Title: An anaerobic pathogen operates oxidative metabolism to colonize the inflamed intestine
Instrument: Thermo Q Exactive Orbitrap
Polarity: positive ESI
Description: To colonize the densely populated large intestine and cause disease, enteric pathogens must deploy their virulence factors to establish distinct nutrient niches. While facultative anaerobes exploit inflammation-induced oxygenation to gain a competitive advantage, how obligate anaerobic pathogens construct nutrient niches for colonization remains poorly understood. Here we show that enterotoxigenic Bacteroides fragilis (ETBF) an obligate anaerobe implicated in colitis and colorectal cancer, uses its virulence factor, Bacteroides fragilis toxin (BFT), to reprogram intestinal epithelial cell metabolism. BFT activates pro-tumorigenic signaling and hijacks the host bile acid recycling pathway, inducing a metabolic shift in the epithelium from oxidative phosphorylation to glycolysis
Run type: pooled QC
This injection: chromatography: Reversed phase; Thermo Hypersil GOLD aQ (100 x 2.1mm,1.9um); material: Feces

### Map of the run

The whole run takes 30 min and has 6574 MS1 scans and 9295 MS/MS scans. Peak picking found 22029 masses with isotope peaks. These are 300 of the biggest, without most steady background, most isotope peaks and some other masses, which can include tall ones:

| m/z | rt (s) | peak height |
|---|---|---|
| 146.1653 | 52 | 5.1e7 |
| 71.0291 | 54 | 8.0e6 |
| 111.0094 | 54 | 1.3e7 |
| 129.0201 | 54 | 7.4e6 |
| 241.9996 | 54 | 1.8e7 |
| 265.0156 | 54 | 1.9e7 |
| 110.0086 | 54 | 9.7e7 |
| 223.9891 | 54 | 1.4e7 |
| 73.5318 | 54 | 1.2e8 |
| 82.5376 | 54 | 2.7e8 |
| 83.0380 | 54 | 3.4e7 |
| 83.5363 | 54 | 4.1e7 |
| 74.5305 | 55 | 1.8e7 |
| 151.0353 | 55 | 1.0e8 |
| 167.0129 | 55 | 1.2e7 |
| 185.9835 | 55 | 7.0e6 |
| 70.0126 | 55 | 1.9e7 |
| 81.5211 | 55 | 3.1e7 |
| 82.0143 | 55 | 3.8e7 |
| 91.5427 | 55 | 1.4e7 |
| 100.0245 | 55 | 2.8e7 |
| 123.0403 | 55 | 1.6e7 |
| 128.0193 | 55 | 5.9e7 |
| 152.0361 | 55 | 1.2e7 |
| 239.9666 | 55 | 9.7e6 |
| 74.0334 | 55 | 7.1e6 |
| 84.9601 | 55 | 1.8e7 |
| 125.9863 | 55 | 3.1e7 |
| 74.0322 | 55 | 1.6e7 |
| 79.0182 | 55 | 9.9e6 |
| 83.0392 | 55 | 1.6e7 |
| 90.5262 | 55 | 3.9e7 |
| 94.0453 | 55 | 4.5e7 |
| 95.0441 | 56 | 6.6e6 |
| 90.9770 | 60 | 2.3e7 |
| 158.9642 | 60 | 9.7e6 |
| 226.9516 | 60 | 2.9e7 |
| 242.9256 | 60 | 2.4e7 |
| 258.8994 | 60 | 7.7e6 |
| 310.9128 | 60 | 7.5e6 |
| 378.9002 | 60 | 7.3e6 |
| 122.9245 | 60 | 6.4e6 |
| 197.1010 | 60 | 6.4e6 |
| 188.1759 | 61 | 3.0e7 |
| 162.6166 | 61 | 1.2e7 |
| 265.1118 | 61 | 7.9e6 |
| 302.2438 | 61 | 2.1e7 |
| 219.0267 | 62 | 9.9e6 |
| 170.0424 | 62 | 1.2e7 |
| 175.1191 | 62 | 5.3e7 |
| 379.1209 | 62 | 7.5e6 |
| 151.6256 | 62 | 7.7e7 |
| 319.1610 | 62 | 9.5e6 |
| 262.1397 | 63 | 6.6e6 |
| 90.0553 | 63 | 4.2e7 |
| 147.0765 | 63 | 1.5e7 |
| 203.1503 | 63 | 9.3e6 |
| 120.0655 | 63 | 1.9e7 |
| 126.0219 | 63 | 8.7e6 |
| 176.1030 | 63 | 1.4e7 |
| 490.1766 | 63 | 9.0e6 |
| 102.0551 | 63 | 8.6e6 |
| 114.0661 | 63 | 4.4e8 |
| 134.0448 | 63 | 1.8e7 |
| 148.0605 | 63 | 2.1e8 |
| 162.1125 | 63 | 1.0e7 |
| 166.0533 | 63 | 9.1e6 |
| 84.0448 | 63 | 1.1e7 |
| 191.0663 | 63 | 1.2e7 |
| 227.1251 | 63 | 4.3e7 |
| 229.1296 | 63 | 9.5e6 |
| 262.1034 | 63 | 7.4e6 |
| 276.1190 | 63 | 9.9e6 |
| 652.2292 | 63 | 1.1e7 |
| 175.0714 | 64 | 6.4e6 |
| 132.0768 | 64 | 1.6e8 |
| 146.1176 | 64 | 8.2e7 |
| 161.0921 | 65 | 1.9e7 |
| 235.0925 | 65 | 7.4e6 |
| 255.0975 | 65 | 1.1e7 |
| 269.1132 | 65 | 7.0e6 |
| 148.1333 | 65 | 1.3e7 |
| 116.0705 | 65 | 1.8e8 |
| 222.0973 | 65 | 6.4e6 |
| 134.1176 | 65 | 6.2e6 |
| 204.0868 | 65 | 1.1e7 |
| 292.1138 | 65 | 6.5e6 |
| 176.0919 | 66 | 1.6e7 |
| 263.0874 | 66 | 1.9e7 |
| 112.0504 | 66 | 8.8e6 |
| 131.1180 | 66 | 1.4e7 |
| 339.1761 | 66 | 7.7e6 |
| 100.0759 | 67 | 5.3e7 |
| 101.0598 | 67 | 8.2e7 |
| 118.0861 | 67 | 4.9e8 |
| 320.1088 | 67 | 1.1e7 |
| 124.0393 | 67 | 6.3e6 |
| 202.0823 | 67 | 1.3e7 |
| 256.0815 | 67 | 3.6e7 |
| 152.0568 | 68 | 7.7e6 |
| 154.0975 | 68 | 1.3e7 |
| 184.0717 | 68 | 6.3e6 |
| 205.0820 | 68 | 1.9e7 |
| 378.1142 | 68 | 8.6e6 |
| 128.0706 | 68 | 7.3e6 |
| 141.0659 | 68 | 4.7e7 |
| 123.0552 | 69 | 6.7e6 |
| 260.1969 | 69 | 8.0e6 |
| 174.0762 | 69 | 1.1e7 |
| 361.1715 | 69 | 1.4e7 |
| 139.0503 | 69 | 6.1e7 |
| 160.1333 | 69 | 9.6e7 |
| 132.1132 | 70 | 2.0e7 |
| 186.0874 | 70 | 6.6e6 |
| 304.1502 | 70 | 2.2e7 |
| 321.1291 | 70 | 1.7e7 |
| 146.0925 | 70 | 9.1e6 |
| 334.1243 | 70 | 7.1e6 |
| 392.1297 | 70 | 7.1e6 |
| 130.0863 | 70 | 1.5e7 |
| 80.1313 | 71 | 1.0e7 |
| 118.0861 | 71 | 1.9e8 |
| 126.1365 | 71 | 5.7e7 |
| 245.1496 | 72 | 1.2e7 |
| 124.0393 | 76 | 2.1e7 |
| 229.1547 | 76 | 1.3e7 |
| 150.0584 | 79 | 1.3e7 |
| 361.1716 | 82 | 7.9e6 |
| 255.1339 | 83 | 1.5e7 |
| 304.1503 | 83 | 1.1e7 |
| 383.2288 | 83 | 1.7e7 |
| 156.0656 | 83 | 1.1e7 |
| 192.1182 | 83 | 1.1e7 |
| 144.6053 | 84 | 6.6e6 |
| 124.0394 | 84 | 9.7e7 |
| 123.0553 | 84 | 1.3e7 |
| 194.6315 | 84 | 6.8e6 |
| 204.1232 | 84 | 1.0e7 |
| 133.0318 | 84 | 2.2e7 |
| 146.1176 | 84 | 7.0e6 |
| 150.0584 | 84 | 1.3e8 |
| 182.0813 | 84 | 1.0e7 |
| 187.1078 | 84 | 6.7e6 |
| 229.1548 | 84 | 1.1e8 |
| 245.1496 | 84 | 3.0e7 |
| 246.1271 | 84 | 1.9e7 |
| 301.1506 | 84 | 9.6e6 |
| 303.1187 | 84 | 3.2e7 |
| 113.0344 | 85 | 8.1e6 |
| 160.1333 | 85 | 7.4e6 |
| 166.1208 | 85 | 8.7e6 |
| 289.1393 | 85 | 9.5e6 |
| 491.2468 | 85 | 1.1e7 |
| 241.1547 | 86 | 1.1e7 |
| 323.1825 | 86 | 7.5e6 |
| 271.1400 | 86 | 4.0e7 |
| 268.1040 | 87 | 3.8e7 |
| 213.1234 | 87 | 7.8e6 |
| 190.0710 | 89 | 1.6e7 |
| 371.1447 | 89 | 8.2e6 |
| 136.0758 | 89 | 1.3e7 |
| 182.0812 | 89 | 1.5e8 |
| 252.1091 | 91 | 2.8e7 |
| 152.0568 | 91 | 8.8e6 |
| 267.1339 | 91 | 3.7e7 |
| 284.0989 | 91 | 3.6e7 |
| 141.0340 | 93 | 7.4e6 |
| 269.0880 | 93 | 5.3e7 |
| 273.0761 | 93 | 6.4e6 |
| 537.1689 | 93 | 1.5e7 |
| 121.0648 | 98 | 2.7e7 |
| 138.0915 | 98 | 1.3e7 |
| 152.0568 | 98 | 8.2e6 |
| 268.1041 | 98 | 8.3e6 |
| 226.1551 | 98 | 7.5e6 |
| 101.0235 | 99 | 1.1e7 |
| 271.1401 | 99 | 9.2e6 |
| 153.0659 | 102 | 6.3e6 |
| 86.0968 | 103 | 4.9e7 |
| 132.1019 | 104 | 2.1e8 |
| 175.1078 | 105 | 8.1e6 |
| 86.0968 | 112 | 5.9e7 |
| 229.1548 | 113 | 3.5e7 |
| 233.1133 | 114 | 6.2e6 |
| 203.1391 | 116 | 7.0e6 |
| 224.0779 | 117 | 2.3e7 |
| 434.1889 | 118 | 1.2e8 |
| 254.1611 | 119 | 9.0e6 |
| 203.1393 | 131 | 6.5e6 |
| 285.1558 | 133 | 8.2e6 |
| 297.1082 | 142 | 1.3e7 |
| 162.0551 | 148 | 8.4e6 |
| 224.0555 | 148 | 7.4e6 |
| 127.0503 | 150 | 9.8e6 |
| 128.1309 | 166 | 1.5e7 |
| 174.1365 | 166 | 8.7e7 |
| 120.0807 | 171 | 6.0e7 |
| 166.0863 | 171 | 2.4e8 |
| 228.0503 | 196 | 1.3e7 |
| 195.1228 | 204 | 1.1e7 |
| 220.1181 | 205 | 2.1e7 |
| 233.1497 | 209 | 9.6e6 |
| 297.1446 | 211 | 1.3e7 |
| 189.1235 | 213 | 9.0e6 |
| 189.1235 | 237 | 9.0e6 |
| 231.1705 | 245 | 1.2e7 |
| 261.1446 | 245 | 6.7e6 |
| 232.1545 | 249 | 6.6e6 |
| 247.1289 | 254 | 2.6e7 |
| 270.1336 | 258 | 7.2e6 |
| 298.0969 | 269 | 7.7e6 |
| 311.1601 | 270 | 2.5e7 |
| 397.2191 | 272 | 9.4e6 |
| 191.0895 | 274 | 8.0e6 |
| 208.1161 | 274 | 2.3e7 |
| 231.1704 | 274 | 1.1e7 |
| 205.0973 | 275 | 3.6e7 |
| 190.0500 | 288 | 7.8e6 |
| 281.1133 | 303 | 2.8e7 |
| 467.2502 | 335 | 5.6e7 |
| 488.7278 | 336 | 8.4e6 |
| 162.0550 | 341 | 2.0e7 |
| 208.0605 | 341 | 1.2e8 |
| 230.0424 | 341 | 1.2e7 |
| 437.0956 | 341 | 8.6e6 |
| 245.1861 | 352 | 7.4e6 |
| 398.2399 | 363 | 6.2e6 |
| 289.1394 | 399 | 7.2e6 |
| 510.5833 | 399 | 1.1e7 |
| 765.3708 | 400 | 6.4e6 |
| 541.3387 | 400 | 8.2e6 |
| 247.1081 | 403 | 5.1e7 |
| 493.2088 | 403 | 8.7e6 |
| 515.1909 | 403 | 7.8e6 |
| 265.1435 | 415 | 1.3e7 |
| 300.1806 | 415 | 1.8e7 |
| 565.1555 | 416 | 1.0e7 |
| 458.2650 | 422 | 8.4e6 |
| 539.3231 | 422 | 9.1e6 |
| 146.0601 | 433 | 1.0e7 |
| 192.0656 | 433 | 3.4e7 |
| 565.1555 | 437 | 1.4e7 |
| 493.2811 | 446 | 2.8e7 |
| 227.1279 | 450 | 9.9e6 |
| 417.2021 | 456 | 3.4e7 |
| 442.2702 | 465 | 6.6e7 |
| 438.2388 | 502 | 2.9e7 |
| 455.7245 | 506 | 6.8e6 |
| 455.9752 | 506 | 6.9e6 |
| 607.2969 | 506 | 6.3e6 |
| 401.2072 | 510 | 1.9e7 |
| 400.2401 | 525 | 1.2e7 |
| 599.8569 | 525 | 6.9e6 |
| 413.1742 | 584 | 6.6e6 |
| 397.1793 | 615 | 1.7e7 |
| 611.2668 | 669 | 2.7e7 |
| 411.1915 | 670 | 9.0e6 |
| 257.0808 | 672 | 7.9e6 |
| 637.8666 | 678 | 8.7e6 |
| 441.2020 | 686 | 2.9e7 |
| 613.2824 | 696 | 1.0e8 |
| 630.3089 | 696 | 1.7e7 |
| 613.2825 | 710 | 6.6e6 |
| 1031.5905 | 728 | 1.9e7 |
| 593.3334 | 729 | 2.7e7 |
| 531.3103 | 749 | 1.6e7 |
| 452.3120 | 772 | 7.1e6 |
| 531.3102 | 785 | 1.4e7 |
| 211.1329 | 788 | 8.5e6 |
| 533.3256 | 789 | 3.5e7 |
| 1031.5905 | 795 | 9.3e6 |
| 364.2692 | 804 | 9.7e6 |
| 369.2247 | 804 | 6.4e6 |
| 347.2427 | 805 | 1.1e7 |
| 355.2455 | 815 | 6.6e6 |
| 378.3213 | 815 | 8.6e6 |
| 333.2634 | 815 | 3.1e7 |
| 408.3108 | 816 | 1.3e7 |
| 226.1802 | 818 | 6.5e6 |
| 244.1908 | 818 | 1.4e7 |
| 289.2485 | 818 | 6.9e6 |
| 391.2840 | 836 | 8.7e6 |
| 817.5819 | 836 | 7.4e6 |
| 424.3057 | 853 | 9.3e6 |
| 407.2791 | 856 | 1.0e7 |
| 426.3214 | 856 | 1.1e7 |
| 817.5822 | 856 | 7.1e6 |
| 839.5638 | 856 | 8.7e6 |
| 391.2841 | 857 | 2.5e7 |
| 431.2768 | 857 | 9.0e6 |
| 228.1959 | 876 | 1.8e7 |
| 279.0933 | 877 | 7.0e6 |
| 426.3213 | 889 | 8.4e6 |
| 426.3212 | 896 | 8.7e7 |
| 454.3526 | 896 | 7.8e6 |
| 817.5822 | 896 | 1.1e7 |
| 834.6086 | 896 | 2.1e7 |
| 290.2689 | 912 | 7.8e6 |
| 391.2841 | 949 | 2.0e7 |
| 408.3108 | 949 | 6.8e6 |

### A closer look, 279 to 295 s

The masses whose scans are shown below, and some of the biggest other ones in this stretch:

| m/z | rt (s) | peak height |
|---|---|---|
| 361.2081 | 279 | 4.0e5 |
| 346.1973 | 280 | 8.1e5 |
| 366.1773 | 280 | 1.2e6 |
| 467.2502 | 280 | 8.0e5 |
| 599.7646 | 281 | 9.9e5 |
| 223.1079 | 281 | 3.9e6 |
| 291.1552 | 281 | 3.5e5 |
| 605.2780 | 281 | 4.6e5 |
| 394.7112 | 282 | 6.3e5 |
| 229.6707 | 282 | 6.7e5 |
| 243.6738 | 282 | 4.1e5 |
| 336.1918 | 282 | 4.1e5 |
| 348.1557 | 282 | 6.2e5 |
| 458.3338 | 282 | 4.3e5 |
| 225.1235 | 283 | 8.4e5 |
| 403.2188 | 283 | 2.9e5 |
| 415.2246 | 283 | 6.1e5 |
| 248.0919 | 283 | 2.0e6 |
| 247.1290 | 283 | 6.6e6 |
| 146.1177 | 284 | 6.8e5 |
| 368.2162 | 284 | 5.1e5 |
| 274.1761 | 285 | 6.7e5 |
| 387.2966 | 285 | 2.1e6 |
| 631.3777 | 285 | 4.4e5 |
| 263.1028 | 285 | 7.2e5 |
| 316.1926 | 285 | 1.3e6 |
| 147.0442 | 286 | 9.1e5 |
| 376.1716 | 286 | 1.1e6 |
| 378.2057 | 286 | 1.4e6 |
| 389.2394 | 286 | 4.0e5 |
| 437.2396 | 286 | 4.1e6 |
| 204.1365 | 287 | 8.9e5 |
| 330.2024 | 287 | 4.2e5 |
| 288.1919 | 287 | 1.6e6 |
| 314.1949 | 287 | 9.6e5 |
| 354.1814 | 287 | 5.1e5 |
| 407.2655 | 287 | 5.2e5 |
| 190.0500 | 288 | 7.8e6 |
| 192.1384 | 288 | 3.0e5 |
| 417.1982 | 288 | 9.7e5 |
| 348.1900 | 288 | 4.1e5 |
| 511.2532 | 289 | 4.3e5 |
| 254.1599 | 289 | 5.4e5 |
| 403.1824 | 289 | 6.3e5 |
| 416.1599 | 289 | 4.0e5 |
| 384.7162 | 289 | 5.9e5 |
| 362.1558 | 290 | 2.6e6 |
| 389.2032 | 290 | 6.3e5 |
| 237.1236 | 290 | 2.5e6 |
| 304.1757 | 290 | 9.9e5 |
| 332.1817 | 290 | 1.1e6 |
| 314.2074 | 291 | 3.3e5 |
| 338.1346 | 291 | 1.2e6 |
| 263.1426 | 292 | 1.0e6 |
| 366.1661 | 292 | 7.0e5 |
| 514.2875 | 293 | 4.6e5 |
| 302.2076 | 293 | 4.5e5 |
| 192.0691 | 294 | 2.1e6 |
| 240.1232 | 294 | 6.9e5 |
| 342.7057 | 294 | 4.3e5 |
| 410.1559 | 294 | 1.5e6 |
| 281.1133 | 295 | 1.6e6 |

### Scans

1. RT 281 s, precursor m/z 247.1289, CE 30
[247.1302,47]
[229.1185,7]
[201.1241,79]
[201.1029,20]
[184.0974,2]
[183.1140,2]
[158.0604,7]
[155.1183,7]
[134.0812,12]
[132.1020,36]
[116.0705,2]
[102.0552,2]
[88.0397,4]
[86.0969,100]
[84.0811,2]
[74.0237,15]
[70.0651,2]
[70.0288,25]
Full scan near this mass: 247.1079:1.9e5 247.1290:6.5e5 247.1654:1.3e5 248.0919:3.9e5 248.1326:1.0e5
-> Likely formula C10H18N2O5 ([M+H]+, ion C10H19N2O5+).
Structure candidates for C10H18N2O5 [M+H]+, most likely first:
  43% beta-Aspartylleucine, CC(C)CC(NC(=O)CC(N)C(=O)O)C(=O)O
  3% Asp-Ile, CCC(C)C(NC(=O)C(N)CC(=O)O)C(=O)O
  54% not listed

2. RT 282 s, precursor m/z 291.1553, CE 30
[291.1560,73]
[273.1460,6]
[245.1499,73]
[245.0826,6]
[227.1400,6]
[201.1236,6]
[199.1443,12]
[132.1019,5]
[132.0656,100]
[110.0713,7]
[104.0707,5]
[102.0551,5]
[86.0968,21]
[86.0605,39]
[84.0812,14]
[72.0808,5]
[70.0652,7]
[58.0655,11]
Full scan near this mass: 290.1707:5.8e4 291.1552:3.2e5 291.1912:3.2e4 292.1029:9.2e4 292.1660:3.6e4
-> Likely formula C12H22N2O6 ([M+H]+, ion C12H23N2O6+). Class: Carboxylic acids and derivatives.

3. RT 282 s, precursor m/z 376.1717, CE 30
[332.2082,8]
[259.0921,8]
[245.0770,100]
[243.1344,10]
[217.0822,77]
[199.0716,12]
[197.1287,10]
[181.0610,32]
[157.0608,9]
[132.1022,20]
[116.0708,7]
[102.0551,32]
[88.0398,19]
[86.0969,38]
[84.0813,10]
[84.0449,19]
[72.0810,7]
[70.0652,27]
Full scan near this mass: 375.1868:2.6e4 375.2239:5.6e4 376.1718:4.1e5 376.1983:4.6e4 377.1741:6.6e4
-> Assigned ions: 245.0770 C9H13N2O6+, 217.0822 C8H13N2O5+, 181.0610 C8H9N2O3+, 86.0969 C5H12N+. Likely formula C15H25N3O8 ([M+H]+, ion C15H26N3O8+).
Structure candidates for C15H25N3O8 [M+H]+, most likely first:
  10% Asp-Glu-Leu, CC(C)CC(NC(=O)C(CCC(=O)O)NC(=O)C(N)CC(=O)O)C(=O)O
  7% Asp-Glu-Ile, CCC(C)C(NC(=O)C(CCC(=O)O)NC(=O)C(N)CC(=O)O)C(=O)O
  4% Glu-Asp-Ile, CCC(C)C(NC(=O)C(CC(=O)O)NC(=O)C(N)CCC(=O)O)C(=O)O
  79% not listed

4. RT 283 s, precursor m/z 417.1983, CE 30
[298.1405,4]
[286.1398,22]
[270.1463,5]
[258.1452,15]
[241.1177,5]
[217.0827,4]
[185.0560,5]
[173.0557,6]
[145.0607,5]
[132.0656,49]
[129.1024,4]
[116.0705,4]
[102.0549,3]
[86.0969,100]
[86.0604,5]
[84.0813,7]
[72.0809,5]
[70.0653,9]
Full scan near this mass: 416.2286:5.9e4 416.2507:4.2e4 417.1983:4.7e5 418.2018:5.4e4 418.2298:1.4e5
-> Likely formula C17H28N4O8 ([M+H]+, ion C17H29N4O8+). Class: Carboxylic acids and derivatives.
Structure candidates for C17H28N4O8 [M+H]+, most likely first:
  7% CCC(C)C(NC(=O)C(CC(=O)O)NC(=O)CN)C(=O)N1CC(O)CC1C(=O)O (in silico)
  7% CC(C)CC(NC(=O)CNC(=O)C(N)CC(=O)O)C(=O)N1CC(O)CC1C(=O)O (in silico)
  4% CCC(C)C(NC(=O)CNC(=O)C(N)CC(=O)O)C(=O)N1CC(O)CC1C(=O)O (in silico)
  82% not listed

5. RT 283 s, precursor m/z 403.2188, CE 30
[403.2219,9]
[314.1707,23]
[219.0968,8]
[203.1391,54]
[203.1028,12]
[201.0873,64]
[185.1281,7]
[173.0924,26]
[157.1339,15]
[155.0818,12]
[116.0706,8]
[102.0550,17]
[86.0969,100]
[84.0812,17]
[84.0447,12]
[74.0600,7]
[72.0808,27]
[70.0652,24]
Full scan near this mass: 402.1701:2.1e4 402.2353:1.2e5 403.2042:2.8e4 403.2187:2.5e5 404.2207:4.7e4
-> Assigned product ions: 203.1391 C9H19N2O3+, 201.0873 C8H13N2O4+, 86.0969 C5H12N+, 72.0808 C4H10N+. Likely formula C17H30N4O7 ([M+H]+, ion C17H31N4O7+).

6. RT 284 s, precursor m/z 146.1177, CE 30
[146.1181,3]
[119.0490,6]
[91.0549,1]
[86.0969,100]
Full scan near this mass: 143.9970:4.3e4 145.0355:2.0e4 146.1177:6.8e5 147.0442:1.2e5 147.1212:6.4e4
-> Ion formula C7H16NO2+; adduct and structure open.

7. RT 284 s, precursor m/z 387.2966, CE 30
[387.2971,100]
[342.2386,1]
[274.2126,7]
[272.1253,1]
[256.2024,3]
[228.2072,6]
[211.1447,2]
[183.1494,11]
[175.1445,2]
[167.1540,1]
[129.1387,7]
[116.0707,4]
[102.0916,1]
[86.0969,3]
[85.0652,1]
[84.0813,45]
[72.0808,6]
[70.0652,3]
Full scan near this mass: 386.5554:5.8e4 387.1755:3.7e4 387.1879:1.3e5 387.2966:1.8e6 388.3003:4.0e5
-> Likely formula C19H38N4O4 ([M+H]+, ion C19H39N4O4+). Class: Carboxylic acids and derivatives.

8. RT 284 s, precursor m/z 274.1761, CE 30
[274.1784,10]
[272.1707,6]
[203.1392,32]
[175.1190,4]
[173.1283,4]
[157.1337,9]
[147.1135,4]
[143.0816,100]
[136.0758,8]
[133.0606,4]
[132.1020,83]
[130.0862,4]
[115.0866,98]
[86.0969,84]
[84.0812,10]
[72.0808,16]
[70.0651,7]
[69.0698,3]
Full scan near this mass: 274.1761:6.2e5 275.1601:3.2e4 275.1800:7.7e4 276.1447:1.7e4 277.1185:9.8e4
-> Likely formula C12H23N3O4 ([M+H]+, ion C12H24N3O4+).
Structure candidates for C12H23N3O4 [M+H]+, most likely first:
  19% Ala-Ala-Leu, CC(C)CC(NC(=O)C(C)NC(=O)C(C)N)C(=O)O
  14% Ala-Ala-Ile, CCC(C)C(NC(=O)C(C)NC(=O)C(C)N)C(=O)O
  67% not listed

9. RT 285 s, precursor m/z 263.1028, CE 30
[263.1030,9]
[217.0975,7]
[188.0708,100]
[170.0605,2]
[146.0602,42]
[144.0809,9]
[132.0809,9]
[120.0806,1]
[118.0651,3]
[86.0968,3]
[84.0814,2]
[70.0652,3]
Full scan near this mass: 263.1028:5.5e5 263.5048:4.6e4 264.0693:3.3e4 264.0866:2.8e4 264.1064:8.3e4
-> Assigned product ions: 188.0708 C11H10NO2+, 146.0602 C9H8NO+, 144.0809 C10H10N+, 132.0809 C9H10N+. Likely formula C13H14N2O4 ([M+H]+, ion C13H15N2O4+). Class: Indoles and derivatives.

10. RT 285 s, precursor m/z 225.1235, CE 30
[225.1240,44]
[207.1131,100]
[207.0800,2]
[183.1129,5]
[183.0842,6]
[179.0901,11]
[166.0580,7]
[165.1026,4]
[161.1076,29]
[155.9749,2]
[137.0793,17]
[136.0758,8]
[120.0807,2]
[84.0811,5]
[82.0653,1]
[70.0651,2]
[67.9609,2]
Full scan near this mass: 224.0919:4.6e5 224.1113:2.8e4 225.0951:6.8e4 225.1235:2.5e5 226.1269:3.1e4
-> Level 4: C11H16N2O3 | [M+H]+.

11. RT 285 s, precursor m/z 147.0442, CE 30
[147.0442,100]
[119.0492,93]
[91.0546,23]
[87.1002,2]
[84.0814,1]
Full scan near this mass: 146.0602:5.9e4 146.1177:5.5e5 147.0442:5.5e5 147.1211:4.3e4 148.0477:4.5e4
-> Ion formula C9H7O2+; adduct and structure open.

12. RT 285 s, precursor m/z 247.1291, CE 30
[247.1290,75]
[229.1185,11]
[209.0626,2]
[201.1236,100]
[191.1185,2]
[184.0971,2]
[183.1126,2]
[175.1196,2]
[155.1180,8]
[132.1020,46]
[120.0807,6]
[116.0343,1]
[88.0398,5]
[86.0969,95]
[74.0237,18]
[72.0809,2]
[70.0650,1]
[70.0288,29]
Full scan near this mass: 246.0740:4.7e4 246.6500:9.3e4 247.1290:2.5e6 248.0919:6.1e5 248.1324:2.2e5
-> Fragments: 229.1185 C10H17N2O4+, 201.1236 C9H17N2O3+, 132.1020 C6H14NO2+, 86.0969 C5H12N+, 74.0237 C2H4NO2+, 70.0288 C3H4NO+. Ion formula C10H19N2O5+; adduct and structure open.

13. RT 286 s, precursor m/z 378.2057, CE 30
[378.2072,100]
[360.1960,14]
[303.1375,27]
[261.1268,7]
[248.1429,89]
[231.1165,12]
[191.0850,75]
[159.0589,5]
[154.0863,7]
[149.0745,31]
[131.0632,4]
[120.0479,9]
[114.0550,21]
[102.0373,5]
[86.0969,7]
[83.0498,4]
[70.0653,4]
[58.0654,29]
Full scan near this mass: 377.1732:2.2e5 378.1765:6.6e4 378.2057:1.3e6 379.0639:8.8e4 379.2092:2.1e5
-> Likely formula C16H31N3O5S ([M+H]+, ion C16H32N3O5S+). Class: Carboxylic acids and derivatives.

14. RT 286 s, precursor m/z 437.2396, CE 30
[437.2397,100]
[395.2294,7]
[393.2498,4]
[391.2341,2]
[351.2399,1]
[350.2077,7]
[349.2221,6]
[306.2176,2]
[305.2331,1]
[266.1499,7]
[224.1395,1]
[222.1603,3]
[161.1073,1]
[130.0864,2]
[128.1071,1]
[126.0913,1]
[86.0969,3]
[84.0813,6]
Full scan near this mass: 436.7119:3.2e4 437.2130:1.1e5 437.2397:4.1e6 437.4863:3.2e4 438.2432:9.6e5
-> Fragments: 395.2294 C19H31N4O5+, 393.2498 C20H33N4O4+, 350.2077 C18H28N3O4+, 266.1499 C13H20N3O3+, 222.1603 C12H20N3O+, 84.0813 C5H10N+. Ion formula C21H33N4O6+; adduct and structure open.

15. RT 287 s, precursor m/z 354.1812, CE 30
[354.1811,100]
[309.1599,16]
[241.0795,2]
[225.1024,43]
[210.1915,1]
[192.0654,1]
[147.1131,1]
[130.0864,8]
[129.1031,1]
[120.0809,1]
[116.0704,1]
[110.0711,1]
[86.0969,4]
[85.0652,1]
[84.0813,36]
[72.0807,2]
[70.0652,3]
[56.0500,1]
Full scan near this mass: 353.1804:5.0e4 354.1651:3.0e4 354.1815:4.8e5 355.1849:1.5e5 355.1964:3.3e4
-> Ion C20H24N3O3+; neutral C20H23N3O3, RDBE 11; structure open.

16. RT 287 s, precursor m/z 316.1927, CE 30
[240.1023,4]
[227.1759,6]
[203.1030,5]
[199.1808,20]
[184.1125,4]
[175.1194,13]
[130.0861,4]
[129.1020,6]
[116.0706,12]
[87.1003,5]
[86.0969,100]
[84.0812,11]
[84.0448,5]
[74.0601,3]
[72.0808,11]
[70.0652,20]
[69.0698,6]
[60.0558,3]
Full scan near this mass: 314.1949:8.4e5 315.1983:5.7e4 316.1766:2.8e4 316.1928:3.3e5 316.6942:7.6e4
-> Small ions: 116.0706 C5H10NO2+, 86.0969 C5H12N+, 84.0812 C5H10N+, 72.0808 C4H10N+, 70.0652 C4H8N+. Possible markers: 86.0969 (leucine or isoleucine immonium), 70.0652 (proline immonium).

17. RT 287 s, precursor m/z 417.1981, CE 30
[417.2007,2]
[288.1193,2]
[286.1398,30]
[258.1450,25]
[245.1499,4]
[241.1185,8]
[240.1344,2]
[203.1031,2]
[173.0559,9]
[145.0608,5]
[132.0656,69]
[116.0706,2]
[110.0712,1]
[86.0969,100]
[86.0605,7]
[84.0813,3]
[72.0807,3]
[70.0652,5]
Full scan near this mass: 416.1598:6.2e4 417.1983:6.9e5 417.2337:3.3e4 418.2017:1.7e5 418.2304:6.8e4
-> Fragments: 286.1398 C12H20N3O5+, 258.1450 C11H20N3O4+, 241.1185 C11H17N2O4+, 173.0559 C6H9N2O4+, 132.0656 C5H10NO3+, 86.0969 C5H12N+. Likely formula C17H28N4O8 ([M+H]+, ion C17H29N4O8+).
Structure candidates for C17H28N4O8 [M+H]+, most likely first:
  7% CCC(C)C(NC(=O)C(CC(=O)O)NC(=O)CN)C(=O)N1CC(O)CC1C(=O)O (in silico)
  7% CC(C)CC(NC(=O)CNC(=O)C(N)CC(=O)O)C(=O)N1CC(O)CC1C(=O)O (in silico)
  4% CCC(C)C(NC(=O)CNC(=O)C(N)CC(=O)O)C(=O)N1CC(O)CC1C(=O)O (in silico)
  82% not listed

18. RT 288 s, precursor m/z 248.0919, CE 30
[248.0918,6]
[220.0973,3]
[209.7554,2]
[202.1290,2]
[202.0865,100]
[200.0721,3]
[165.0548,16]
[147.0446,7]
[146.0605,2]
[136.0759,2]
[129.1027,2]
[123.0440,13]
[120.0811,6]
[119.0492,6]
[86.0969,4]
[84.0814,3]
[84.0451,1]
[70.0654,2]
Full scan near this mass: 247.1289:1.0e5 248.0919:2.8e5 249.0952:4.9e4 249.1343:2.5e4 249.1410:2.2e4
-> Fragments: 202.0865 C12H12NO2+, 165.0548 C9H9O3+, 147.0446 C9H7O2+, 123.0440 C7H7O2+. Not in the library, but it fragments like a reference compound (O=C(O)C(Cc1ccc(O)cc1)Nc1ccc(O)cc1) offset by -26.0157 = -C2H2. That gives C13H13NO4 ([M+H]+). Treat the relationship as a lead only.

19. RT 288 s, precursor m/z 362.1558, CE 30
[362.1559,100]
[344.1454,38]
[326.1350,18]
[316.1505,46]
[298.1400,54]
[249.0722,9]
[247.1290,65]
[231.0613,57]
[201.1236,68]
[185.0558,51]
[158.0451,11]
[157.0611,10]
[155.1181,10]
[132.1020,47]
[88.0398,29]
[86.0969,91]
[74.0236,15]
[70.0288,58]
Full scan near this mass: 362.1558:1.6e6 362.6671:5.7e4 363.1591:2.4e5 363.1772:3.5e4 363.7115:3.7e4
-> Fragments: 247.1290 C10H19N2O5+, 201.1236 C9H17N2O3+, 86.0969 C5H12N+. Likely formula C14H23N3O8 ([M+H]+, ion C14H24N3O8+).
Structure candidates for C14H23N3O8 [M+H]+, most likely first:
  12% Asp-Asp-Ile, CCC(C)C(NC(=O)C(CC(=O)O)NC(=O)C(N)CC(=O)O)C(=O)O
  11% Asp-Asp-Leu, CC(C)CC(NC(=O)C(CC(=O)O)NC(=O)C(N)CC(=O)O)C(=O)O
  77% not listed

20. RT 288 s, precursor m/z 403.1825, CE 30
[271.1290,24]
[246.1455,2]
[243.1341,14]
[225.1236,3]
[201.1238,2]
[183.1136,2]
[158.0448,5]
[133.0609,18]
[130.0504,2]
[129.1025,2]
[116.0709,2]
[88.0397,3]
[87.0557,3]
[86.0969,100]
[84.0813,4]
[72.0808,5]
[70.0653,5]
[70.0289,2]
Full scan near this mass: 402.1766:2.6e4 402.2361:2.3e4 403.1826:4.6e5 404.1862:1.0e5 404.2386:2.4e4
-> Assigned product ions: 271.1290 C12H19N2O5+, 86.0969 C5H12N+. Likely formula C16H26N4O8 ([M+H]+, ion C16H27N4O8+).

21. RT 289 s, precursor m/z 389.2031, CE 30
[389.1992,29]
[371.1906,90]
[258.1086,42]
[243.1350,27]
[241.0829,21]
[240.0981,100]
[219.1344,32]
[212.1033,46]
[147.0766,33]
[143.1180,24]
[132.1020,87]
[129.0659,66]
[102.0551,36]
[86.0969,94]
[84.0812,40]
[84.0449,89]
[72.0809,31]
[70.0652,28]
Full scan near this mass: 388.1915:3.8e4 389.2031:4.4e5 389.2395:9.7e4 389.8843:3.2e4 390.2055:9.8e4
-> Likely formula C16H28N4O7 ([M+H]+, ion C16H29N4O7+).
Structure candidates for C16H28N4O7 [M+H]+, most likely first:
  6% Gln-Glu-Ile, CCC(C)C(NC(=O)C(CCC(=O)O)NC(=O)C(N)CCC(N)=O)C(=O)O
  4% Glu-Gln-Ile, CCC(C)C(NC(=O)C(CCC(N)=O)NC(=O)C(N)CCC(=O)O)C(=O)O
  90% not listed

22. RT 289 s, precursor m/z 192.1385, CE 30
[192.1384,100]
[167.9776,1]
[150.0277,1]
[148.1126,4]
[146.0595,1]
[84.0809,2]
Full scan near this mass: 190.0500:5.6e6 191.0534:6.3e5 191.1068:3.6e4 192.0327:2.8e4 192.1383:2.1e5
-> Fragments: 148.1126 C10H14N+, 84.0809 C5H10N+. Ion formula C12H18NO+; adduct and structure open.

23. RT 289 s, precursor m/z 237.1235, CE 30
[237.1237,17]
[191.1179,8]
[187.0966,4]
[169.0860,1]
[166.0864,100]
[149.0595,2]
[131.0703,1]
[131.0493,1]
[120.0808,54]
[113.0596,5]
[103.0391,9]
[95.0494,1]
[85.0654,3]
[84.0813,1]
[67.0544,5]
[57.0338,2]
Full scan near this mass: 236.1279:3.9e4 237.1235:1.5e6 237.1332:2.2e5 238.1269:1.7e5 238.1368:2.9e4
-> Likely formula C12H16N2O3 ([M+H]+, ion C12H17N2O3+).
Structure candidates for C12H16N2O3 [M+H]+, most likely first:
  30% Ala-phe, CC(N)C(=O)NC(Cc1ccccc1)C(=O)O
  70% not listed

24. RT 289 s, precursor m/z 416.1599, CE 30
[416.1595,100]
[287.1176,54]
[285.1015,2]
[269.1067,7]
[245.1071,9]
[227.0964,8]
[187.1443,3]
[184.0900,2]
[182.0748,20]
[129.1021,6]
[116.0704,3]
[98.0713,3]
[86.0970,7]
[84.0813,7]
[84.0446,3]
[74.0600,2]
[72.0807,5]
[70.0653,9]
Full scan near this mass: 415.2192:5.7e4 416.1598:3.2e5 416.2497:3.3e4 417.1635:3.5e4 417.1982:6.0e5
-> Likely iron adduct ion: FeC17H32N2O6+.

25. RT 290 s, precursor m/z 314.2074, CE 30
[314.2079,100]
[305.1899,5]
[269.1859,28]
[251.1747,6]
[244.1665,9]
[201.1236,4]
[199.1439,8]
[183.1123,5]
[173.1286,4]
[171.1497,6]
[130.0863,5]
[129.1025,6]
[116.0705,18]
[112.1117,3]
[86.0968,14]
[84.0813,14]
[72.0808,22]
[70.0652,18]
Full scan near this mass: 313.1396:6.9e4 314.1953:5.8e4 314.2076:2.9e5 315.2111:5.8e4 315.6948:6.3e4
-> Ion formula C15H28N3O4+; adduct and structure open. Another ion of the same compound would help confirm this.

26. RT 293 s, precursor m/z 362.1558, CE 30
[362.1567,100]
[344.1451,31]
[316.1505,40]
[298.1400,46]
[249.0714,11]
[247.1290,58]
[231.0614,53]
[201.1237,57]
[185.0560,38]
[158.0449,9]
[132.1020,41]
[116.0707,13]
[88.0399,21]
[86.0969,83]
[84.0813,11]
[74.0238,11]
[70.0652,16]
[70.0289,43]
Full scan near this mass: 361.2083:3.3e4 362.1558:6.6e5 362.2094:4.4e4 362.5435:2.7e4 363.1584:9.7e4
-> Assigned product ions: 247.1290 C10H19N2O5+, 231.0614 C8H11N2O6+, 201.1237 C9H17N2O3+, 86.0969 C5H12N+. Likely formula C14H23N3O8 ([M+H]+, ion C14H24N3O8+).
Structure candidates for C14H23N3O8 [M+H]+, most likely first:
  12% Asp-Asp-Ile, CCC(C)C(NC(=O)C(CC(=O)O)NC(=O)C(N)CC(=O)O)C(=O)O
  11% Asp-Asp-Leu, CC(C)CC(NC(=O)C(CC(=O)O)NC(=O)C(N)CC(=O)O)C(=O)O
  77% not listed

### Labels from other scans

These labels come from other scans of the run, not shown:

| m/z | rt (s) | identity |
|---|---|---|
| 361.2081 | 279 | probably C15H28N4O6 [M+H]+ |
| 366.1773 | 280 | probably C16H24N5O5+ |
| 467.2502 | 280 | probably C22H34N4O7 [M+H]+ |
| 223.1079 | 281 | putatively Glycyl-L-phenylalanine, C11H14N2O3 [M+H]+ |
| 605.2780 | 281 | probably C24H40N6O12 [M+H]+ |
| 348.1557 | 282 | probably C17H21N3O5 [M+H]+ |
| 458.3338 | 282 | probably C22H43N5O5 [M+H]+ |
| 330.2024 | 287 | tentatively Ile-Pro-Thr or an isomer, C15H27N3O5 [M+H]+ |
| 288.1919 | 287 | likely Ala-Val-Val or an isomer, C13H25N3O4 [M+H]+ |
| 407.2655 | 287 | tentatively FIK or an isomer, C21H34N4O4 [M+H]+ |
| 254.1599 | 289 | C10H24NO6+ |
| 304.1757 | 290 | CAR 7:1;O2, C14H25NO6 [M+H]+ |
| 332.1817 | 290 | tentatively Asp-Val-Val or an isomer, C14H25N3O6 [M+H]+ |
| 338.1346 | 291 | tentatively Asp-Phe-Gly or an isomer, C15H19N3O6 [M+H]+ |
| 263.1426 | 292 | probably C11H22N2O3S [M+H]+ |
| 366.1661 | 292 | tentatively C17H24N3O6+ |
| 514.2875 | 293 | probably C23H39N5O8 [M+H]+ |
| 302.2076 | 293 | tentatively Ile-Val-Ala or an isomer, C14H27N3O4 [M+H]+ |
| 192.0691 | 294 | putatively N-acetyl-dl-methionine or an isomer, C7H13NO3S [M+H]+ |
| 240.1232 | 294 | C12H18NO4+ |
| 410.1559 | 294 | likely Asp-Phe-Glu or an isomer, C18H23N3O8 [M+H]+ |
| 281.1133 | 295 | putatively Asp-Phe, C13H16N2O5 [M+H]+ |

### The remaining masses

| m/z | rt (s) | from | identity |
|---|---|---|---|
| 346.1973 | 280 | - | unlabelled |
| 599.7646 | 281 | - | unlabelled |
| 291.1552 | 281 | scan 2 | probably C12H22N2O6 [M+H]+ |
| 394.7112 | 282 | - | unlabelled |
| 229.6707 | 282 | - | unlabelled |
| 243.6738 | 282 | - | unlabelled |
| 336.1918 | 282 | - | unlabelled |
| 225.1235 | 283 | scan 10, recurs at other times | probably C11H16N2O3 [M+H]+ (perhaps background, or a peak's tail) |
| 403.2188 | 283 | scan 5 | probably C17H30N4O7 [M+H]+ |
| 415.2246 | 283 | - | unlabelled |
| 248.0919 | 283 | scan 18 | probably C13H13NO4 [M+H]+ |
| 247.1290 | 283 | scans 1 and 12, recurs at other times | probably C10H18N2O5 [M+H]+ (perhaps background, or a peak's tail) |
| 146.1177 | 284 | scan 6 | C7H16NO2+ |
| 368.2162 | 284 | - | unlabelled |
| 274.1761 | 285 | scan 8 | probably C12H23N3O4 [M+H]+ |
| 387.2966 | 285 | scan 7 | probably C19H38N4O4 [M+H]+ |
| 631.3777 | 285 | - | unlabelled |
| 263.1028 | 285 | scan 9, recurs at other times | probably C13H14N2O4 [M+H]+ (perhaps background, or a peak's tail) |
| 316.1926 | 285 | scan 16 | unlabelled |
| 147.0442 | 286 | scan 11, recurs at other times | C9H7O2+ (perhaps background, or a peak's tail) |
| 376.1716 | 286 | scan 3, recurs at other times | probably C15H25N3O8 [M+H]+ (perhaps background, or a peak's tail) |
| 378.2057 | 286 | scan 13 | probably C16H31N3O5S [M+H]+ |
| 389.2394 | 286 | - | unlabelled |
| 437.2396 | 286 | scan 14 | C21H33N4O6+ |
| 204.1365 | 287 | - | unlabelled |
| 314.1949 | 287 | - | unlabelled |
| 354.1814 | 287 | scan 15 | C20H24N3O3+ |
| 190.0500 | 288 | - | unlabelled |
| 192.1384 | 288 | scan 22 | C12H18NO+ |
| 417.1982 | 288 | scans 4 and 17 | probably C17H28N4O8 [M+H]+ |
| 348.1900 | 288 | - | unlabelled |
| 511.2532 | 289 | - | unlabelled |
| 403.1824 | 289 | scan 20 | probably C16H26N4O8 [M+H]+ |
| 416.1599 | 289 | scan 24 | probably an iron adduct ion |
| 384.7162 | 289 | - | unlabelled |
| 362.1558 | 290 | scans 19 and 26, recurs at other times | probably C14H23N3O8 [M+H]+ (perhaps background, or a peak's tail) |
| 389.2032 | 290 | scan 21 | probably C16H28N4O7 [M+H]+ |
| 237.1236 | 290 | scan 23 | probably C12H16N2O3 [M+H]+ |
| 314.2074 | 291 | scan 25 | probably C15H28N3O4+ |
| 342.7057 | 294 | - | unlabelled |